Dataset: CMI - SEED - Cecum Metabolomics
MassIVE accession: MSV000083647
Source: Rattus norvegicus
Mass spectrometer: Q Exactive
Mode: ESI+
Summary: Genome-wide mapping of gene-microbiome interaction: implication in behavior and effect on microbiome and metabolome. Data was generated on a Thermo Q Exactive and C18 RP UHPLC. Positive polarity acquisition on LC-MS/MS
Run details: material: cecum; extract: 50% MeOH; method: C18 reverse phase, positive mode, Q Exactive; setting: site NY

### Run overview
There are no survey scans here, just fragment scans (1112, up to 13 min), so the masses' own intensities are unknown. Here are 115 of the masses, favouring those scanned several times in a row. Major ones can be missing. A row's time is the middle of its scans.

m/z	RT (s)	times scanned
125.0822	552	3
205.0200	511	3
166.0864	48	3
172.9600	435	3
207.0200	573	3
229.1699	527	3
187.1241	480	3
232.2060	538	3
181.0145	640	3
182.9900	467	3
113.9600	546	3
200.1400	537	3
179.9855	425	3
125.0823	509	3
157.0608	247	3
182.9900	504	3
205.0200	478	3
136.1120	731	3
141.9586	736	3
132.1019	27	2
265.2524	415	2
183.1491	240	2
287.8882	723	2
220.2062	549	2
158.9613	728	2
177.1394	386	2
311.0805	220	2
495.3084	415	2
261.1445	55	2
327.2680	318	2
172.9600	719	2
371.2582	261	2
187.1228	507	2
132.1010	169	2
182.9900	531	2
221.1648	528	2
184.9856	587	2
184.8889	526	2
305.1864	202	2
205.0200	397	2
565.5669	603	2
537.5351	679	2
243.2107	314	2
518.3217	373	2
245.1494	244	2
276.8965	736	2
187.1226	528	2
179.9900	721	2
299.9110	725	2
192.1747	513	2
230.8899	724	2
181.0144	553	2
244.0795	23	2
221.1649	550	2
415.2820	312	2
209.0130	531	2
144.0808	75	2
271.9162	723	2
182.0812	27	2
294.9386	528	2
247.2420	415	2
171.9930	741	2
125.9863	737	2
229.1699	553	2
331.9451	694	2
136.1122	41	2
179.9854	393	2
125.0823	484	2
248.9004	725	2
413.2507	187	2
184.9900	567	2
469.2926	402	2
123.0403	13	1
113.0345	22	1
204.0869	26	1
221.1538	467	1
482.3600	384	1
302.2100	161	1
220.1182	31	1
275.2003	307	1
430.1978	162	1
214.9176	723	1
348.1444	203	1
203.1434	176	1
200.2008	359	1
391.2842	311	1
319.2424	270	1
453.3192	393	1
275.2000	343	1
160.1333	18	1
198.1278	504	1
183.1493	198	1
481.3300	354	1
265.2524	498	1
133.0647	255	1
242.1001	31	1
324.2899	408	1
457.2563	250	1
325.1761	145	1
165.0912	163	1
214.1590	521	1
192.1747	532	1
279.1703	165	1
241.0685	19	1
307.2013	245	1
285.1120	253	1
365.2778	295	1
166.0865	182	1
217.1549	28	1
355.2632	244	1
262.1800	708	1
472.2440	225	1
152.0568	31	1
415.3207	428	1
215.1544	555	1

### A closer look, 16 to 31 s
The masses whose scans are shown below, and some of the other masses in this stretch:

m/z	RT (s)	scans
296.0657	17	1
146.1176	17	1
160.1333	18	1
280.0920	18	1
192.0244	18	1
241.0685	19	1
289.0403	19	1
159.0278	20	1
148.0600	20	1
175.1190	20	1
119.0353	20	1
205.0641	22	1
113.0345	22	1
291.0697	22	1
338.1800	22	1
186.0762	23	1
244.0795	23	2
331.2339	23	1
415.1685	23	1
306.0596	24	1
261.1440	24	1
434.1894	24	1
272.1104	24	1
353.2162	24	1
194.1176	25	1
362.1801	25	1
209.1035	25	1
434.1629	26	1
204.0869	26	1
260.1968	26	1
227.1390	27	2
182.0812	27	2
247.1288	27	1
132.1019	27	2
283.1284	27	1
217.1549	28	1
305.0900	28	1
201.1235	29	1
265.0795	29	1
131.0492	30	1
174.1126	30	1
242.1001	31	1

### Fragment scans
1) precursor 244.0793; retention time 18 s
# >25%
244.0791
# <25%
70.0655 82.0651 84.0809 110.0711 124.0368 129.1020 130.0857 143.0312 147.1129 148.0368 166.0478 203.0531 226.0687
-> [M+Na]+ of C8H15NO6; a weak lead is N-acetylglucosamine, CC(=O)NC1C(O)OC(CO)C(O)C1O or something close to it. Class: Organooxygen compounds.
Ranked candidates for C8H15NO6 [M+Na]+: N-acetylglucosamine, CC(=O)NC1C(O)OC(CO)C(O)C1O (0.34) | N-Acetyl-D-Mannosamine, CC(=O)NC(C=O)C(O)C(O)C(O)CO (0.19) | something else (0.47)
Peak assignments: 70.0655 C4H8N+ | 84.0809 C5H10N+ | 124.0368 C4H7NNaO2+ | 130.0857 C6H12NO2+ | 143.0312 C4H8NaO4+ | 203.0531 C6H12NaO6+ loss of C2H3N | 226.0687 C8H13NNaO5+ loss of H2O | 244.0791 C8H15NNaO6+ precursor

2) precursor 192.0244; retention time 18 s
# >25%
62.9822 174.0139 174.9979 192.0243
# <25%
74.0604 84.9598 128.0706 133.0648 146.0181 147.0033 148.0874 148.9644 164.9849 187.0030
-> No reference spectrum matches. No confident formula. Precursor loses NH3 to 174.9979, H2O to 174.0139, CH3NO to 147.0033, C5H7NO3 to 62.9822.

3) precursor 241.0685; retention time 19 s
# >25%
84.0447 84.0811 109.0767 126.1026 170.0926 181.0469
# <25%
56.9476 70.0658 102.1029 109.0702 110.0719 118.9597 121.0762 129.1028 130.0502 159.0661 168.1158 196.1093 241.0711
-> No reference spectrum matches. No confident formula. Precursor loses C2H4O2 to 181.0469. By mass alone: 170.0926 C7H12N3O2+, 130.0502 C5H8NO3+, 121.0762 C7H9N2+, 102.1029 C4H12N3+, 84.0447 C4H6NO+.

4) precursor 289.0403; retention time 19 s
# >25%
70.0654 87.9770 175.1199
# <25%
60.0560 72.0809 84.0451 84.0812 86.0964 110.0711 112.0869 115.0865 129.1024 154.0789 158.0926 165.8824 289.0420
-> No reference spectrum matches. No confident formula. By mass alone: 86.0964 C5H12N+, 84.0812 C5H10N+, 72.0809 C4H10N+, 70.0654 C4H8N+.

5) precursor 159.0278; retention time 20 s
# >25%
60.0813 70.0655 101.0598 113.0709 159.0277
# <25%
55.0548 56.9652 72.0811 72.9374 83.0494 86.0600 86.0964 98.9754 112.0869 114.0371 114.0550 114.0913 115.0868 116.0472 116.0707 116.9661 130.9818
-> Composition C5H4N4NaO+; not identified further. May be an in-source fragment. Some main peaks are unassigned, so the spectrum may be mixed.

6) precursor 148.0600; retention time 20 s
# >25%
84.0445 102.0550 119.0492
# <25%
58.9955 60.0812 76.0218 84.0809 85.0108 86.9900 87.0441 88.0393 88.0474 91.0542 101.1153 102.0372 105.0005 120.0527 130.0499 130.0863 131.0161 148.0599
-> C5H9NO4, seen as [M+H]+; assigned to glutamic acid, NC(CCC(=O)O)C(=O)O. Class: Carboxylic acids and derivatives.
Ranked candidates for C5H9NO4 [M+H]+: glutamic acid, NC(CCC(=O)O)C(=O)O (0.90) | something else (0.10)
Peak assignments: 60.0812 C3H10N+ loss of C2O4 | 84.0445 C4H6NO+ loss of CH2O2 + H2O | 88.0393 C3H6NO2+ loss of C2H4O2 | 102.0550 C4H8NO2+ loss of CH2O2 | 130.0499 C5H8NO3+ loss of H2O | 148.0599 C5H10NO4+ precursor

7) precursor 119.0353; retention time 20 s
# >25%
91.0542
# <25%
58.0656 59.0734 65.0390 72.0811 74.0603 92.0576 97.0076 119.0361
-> Composition C5H3N4+; not identified further. Another ion of the same compound would help confirm this.

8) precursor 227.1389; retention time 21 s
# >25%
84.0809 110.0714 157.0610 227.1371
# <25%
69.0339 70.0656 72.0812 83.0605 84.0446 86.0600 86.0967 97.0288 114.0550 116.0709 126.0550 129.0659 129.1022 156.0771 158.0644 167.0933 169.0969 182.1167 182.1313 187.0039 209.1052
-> [M+H]+ of C11H18N2O3, probably pentobarbital, CCCC(C)C1(CC)C(=O)NC(=O)NC1=O.
Ranked candidates for C11H18N2O3 [M+H]+: pentobarbital, CCCC(C)C1(CC)C(=O)NC(=O)NC1=O (0.73) | 5-ethyl-5-pentan-3-yl-1,3-diazinane-2,4,6-trione, CCC(CC)C1(CC)C(=O)NC(=O)NC1=O (0.03) | something else (0.24)
Peak assignments: 69.0339 C4H5O+ | 70.0656 C4H8N+ | 72.0812 C4H10N+ | 83.0605 C4H7N2+ | 84.0446 C4H6NO+ | 84.0809 C5H10N+ | 86.0967 C5H12N+ | 97.0288 C5H5O2+ | 114.0550 C5H8NO2+ | 116.0709 C5H10NO2+ | 126.0550 C6H8NO2+ | 129.0659 C5H9N2O2+ loss of C6H10O | 129.1022 C6H13N2O+ loss of C5H6O2 | 157.0610 C6H9N2O3+ loss of C5H10 | 182.1167 C10H16NO2+ loss of CH3NO | 227.1371 C11H19N2O3+ precursor

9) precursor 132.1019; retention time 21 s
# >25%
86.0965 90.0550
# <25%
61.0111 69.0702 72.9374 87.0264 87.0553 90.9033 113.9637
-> Ion C6H14NO2+, likely [M+H]+ of C6H13NO2; structure open. Class: Carboxylic acids and derivatives. This scan alone may not settle the call.
Ranked candidates for C6H13NO2 [M+H]+: 2-(propan-2-ylamino)propanoic acid, CC(C)NC(C)C(=O)O (0.23) | Leucine, CC(C)CC(N)C(=O)O (0.07) | something else (0.70)
Peak assignments: 86.0965 C5H12N+ loss of CH2O2 | 90.0550 C3H8NO2+ loss of C3H6

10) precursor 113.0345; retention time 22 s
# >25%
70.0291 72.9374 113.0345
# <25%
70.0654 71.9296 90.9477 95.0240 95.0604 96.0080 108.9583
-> [M+H]+ of C4H4N2O2, probably Uracil, O=c1cc[nH]c(=O)[nH]1.

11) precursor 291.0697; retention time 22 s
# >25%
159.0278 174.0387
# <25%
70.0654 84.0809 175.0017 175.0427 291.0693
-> [M+Na]+ of C10H12N4O5, probably Inosine, O=c1nc[nH]c2c1ncn2C1OC(CO)C(O)C1O. Class: Purine nucleosides.
Ranked candidates for C10H12N4O5 [M+Na]+: Inosine, O=c1nc[nH]c2c1ncn2C1OC(CO)C(O)C1O (0.80) | something else (0.20)
Peak assignments: 84.0809 C5H10N+ | 159.0278 C5H4N4NaO+ | 174.0387 C4H6N4O4+• | 291.0693 C10H12N4NaO5+ precursor

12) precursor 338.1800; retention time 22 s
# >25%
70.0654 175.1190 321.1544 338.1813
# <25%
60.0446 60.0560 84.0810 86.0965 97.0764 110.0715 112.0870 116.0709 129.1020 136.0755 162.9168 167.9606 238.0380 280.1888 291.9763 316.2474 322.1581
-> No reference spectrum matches. Tentative formulas, best first: C13H25N5NaO4+ 0.12. Precursor loses NH3 to 321.1544. By mass alone: 136.0755 C8H10NO+, 129.1020 C6H13N2O+, 116.0709 C5H10NO2+, 112.0870 C5H10N3+, 110.0715 C5H8N3+, 97.0764 C5H9N2+, 86.0965 C5H12N+, 84.0810 C5H10N+, 70.0654 C4H8N+, 60.0446 C2H6NO+.

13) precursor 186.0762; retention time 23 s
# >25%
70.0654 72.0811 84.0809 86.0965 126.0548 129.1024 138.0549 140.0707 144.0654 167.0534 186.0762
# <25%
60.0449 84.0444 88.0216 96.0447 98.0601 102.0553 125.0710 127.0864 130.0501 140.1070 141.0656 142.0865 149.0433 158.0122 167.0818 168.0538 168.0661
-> Tentatively N-acetylglucosamine, CC(=O)NC1C(O)OC(CO)C(O)C1O (C8H15NO6, [M+H-2H2O]+).
Ranked candidates: N-acetylglucosamine, CC(=O)NC1C(O)OC(CO)C(O)C1O as [M+H-2H2O]+ (0.58) | CC(=O)NC1C2OCC(O2)C(O)C1O as [M+H-H2O]+ (0.06) | N-Acetyl-D-Mannosamine, CC(=O)NC(C=O)C(O)C(O)C(O)CO as [M+H-2H2O]+ (0.04) | CC(=O)NC1=CC(O)C(CO)OC1O as [M+H-H2O]+ (0.04) | something else (0.28)
Peak assignments: 60.0449 C2H6NO+ | 70.0654 C4H8N+ | 72.0811 C4H10N+ | 84.0444 C4H6NO+ | 84.0809 C5H10N+ | 86.0965 C5H12N+ loss of C3O4 | 96.0447 C5H6NO+ loss of C3H6O3 | 98.0601 C5H8NO+ loss of C3H4O3 | 102.0553 C4H8NO2+ loss of C4H4O2 | 126.0548 C6H8NO2+ loss of C2H4O2 | 130.0501 C5H8NO3+ loss of C3H4O | 138.0549 C7H8NO2+ loss of CH4O2 | 140.0707 C7H10NO2+ loss of CH2O2 | 142.0865 C7H12NO2+ loss of CO2 | 144.0654 C6H10NO3+ loss of C2H2O | 168.0661 C8H10NO3+ loss of H2O | 186.0762 C8H12NO4+ precursor

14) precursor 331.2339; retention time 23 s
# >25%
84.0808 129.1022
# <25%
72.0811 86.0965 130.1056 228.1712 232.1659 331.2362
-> [M+H]+ of C15H30N4O4; a weak lead is Lys-Ala-Leu, CC(C)CC(NC(=O)C(C)NC(=O)C(N)CCCCN)C(=O)O or something close to it. Class: Polypeptides.
Peak assignments: 72.0811 C4H10N+ | 84.0808 C5H10N+ | 86.0965 C5H12N+ | 129.1022 C6H13N2O+ | 228.1712 C11H22N3O2+ | 232.1659 C10H22N3O3+ loss of C5H9NO | 331.2362 C15H31N4O4+ precursor

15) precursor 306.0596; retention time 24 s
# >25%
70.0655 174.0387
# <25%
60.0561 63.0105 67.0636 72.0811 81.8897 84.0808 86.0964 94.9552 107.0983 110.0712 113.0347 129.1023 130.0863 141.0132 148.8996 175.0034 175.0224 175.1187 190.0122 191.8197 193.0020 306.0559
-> Ion formula probably C10H13KN5O4+. Another ion of the same compound would help confirm this.
Peak assignments: 70.0655 C4H8N+ | 72.0811 C4H10N+ | 84.0808 C5H10N+ | 110.0712 C5H8N3+ | 113.0347 C4H5N2O2+ | 130.0863 C6H12NO2+ | 190.0122 C5H5KN5O+ | 193.0020 C6H6KN2O3+

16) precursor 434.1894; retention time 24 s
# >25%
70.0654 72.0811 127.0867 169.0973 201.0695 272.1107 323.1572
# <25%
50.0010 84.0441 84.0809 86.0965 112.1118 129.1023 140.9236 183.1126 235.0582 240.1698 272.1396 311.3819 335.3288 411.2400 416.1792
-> Ion formula probably C17H32N5O4S2+.
Peak assignments: 70.0654 C4H8N+ | 72.0811 C4H10N+ | 84.0441 C4H6NO+ | 84.0809 C5H10N+ | 86.0965 C5H12N+ | 112.1118 C7H14N+ | 127.0867 C6H11N2O+ | 129.1023 C6H13N2O+ | 169.0973 C8H13N2O2+ | 183.1126 C9H15N2O2+ | 323.1572 C12H27N4O2S2+ | 416.1792 C17H30N5O3S2+ loss of H2O

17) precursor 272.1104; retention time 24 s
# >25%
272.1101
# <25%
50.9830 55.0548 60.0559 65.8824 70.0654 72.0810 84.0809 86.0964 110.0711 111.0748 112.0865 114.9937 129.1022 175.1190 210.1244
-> Ion formula probably C10H19NNaO6+. Another ion of the same compound would help confirm this.
Peak assignments: 55.0548 C4H7+ | 70.0654 C4H8N+ | 72.0810 C4H10N+ | 84.0809 C5H10N+ | 86.0964 C5H12N+ | 272.1101 C10H19NNaO6+ precursor

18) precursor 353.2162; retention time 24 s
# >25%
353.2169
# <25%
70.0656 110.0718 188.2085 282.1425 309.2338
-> Appears at about the same time as scan 14, and together they fit one molecule, C15H30N4O4, as [M+H]+ there and [M+Na]+ here. Going by this scan only: [M+Na]+ of C15H30N4O4; a weak lead is alanylisoleucyllysine, CCC(C)C(NC(=O)C(C)N)C(=O)NC(CCCCN)C(=O)O or something close to it. Class: Polypeptides. Another ion of the same compound would help confirm this.
Peak assignments: 70.0656 C4H8N+ | 110.0718 C5H8N3+ | 282.1425 C11H21N3NaO4+ loss of C4H9N | 353.2169 C15H30N4NaO4+ precursor

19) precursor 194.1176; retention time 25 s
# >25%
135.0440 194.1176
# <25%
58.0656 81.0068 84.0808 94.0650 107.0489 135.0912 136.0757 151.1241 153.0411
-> Tentatively (4-carboxyphenyl)methyl-trimethylazanium, C[N+](C)(C)Cc1ccc(C(=O)O)cc1 (C11H16NO2, [M]+).
Ranked candidates for C11H16NO2 [M]+: (4-carboxyphenyl)methyl-trimethylazanium, C[N+](C)(C)Cc1ccc(C(=O)O)cc1 (0.56) | (3-carboxyphenyl)methyl-trimethylazanium, C[N+](C)(C)Cc1cccc(C(=O)O)c1 (0.06) | something else (0.38)
Peak assignments: 58.0656 C3H8N+ | 84.0808 C5H10N+ | 107.0489 C7H7O+ loss of C4H9NO | 135.0440 C8H7O2+ loss of C3H9N | 136.0757 C8H10NO+ loss of C3H6O | 194.1176 C11H16NO2+ precursor

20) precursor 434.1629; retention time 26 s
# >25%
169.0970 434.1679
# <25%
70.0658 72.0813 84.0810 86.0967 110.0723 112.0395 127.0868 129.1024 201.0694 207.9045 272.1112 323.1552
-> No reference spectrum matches. No confident formula. Precursor loses C6H10O5 to 272.1112. By mass alone: 169.0970 C8H13N2O2+, 129.1024 C6H13N2O+, 127.0868 C6H11N2O+, 112.0395 C5H6NO2+, 86.0967 C5H12N+, 84.0810 C5H10N+, 72.0813 C4H10N+.

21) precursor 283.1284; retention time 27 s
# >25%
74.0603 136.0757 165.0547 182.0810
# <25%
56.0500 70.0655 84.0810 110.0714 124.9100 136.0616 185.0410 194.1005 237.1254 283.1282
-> [M+H]+ of C13H18N2O5; probably Thr-Tyr, CC(O)C(N)C(=O)NC(Cc1ccc(O)cc1)C(=O)O or a near isomer. Class: Carboxylic acids and derivatives.
Peak assignments: 56.0500 C3H6N+ | 70.0655 C4H8N+ | 74.0603 C3H8NO+ | 84.0810 C5H10N+ | 136.0757 C8H10NO+ | 165.0547 C9H9O3+ | 182.0810 C9H12NO3+ | 283.1282 C13H19N2O5+ precursor

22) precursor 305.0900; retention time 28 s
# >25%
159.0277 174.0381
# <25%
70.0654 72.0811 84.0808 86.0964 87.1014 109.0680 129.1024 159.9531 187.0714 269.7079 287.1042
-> Ion formula probably C13H18KN2O4+. Another ion of the same compound would help confirm this.

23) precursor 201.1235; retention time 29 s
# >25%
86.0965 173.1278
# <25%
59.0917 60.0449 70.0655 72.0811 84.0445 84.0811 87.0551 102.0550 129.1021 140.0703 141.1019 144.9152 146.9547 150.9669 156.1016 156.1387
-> Ion C9H17N2O3+, likely [M+H]+ of C9H16N2O3; structure open. Class: Carboxylic acids and derivatives.
Ranked candidates for C9H16N2O3 [M+H]+: Cyclo-(Ile-Ser), CCC(C)C1NC(=O)C(CO)NC1=O (0.15) | CC(C)CC1N=C(O)C(CO)N=C1O (0.15) | something else (0.70)
Peak assignments: 60.0449 C2H6NO+ | 70.0655 C4H8N+ | 72.0811 C4H10N+ | 84.0445 C4H6NO+ | 84.0811 C5H10N+ | 86.0965 C5H12N+ | 87.0551 C3H7N2O+ | 102.0550 C4H8NO2+ loss of C5H9NO | 129.1021 C6H13N2O+ loss of C3H4O2 | 140.0703 C7H10NO2+ loss of C2H7NO | 141.1019 C7H13N2O+ loss of C2H4O2 | 156.1016 C8H14NO2+ loss of CH3NO | 173.1278 C8H17N2O2+ loss of CO

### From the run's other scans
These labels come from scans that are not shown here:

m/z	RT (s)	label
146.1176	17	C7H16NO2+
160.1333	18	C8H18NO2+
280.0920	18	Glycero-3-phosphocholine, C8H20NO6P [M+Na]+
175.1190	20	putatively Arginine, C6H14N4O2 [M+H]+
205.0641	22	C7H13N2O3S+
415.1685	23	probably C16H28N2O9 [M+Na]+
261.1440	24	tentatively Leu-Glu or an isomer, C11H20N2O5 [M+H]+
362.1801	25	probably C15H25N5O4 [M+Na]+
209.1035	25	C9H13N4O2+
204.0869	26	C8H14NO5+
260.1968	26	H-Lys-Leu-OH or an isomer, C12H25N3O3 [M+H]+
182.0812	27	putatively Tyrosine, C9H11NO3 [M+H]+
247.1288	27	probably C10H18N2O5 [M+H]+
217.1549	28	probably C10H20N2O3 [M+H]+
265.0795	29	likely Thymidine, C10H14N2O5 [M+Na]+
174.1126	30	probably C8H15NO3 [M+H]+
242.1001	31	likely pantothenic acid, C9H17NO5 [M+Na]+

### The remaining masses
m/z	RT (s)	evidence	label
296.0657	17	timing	probably [M+K]+ of the molecule that gives 280.0920 (Glycero-3-phosphocholine)
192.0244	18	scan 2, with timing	probably [M+2Na-H]+ of the molecule that gives 148.0600 (glutamic acid)
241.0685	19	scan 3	no label
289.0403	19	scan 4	no label
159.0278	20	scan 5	probably C5H4N4NaO+ (the spectrum may be mixed)
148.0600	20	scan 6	glutamic acid, C5H9NO4 [M+H]+
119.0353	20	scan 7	probably C5H3N4+
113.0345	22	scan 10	likely Uracil, C4H4N2O2 [M+H]+
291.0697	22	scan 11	likely Inosine, C10H12N4O5 [M+Na]+
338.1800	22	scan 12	no label
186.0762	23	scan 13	tentatively N-acetylglucosamine, C8H15NO6 [M+H-2H2O]+
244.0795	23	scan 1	tentatively N-acetylglucosamine or an isomer, C8H15NO6 [M+Na]+
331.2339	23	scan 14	tentatively Lys-Ala-Leu or an isomer, C15H30N4O4 [M+H]+
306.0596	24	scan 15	tentatively C10H13KN5O4+
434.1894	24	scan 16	tentatively C17H32N5O4S2+
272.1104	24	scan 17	tentatively C10H19NNaO6+
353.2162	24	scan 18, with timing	tentatively alanylisoleucyllysine or an isomer, C15H30N4O4 [M+Na]+, though it may just be [M+Na]+ of the molecule that gives 331.2339 (tentatively Lys-Ala-Leu or an isomer)
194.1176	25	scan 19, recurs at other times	tentatively (4-carboxyphenyl)methyl-trimethylazanium, C11H16NO2 [M]+, usually a lab contaminant (perhaps background, or a peak's tail)
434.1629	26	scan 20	no label
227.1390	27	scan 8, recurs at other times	likely pentobarbital, C11H18N2O3 [M+H]+ (perhaps background, or a peak's tail)
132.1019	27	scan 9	probably C6H13NO2 [M+H]+
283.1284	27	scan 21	likely Thr-Tyr or an isomer, C13H18N2O5 [M+H]+
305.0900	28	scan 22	tentatively C13H18KN2O4+
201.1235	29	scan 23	probably C9H16N2O3 [M+H]+
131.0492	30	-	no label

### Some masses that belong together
- At 18 s, 2 masses probably come from one molecule, Glycero-3-phosphocholine (C8H20NO6P): 280.0920 [M+Na]+ and 296.0657 [M+K]+.
- At 20 s, 2 masses probably come from one molecule, glutamic acid (C5H9NO4): 148.0600 [M+H]+ and 192.0244 [M+2Na-H]+.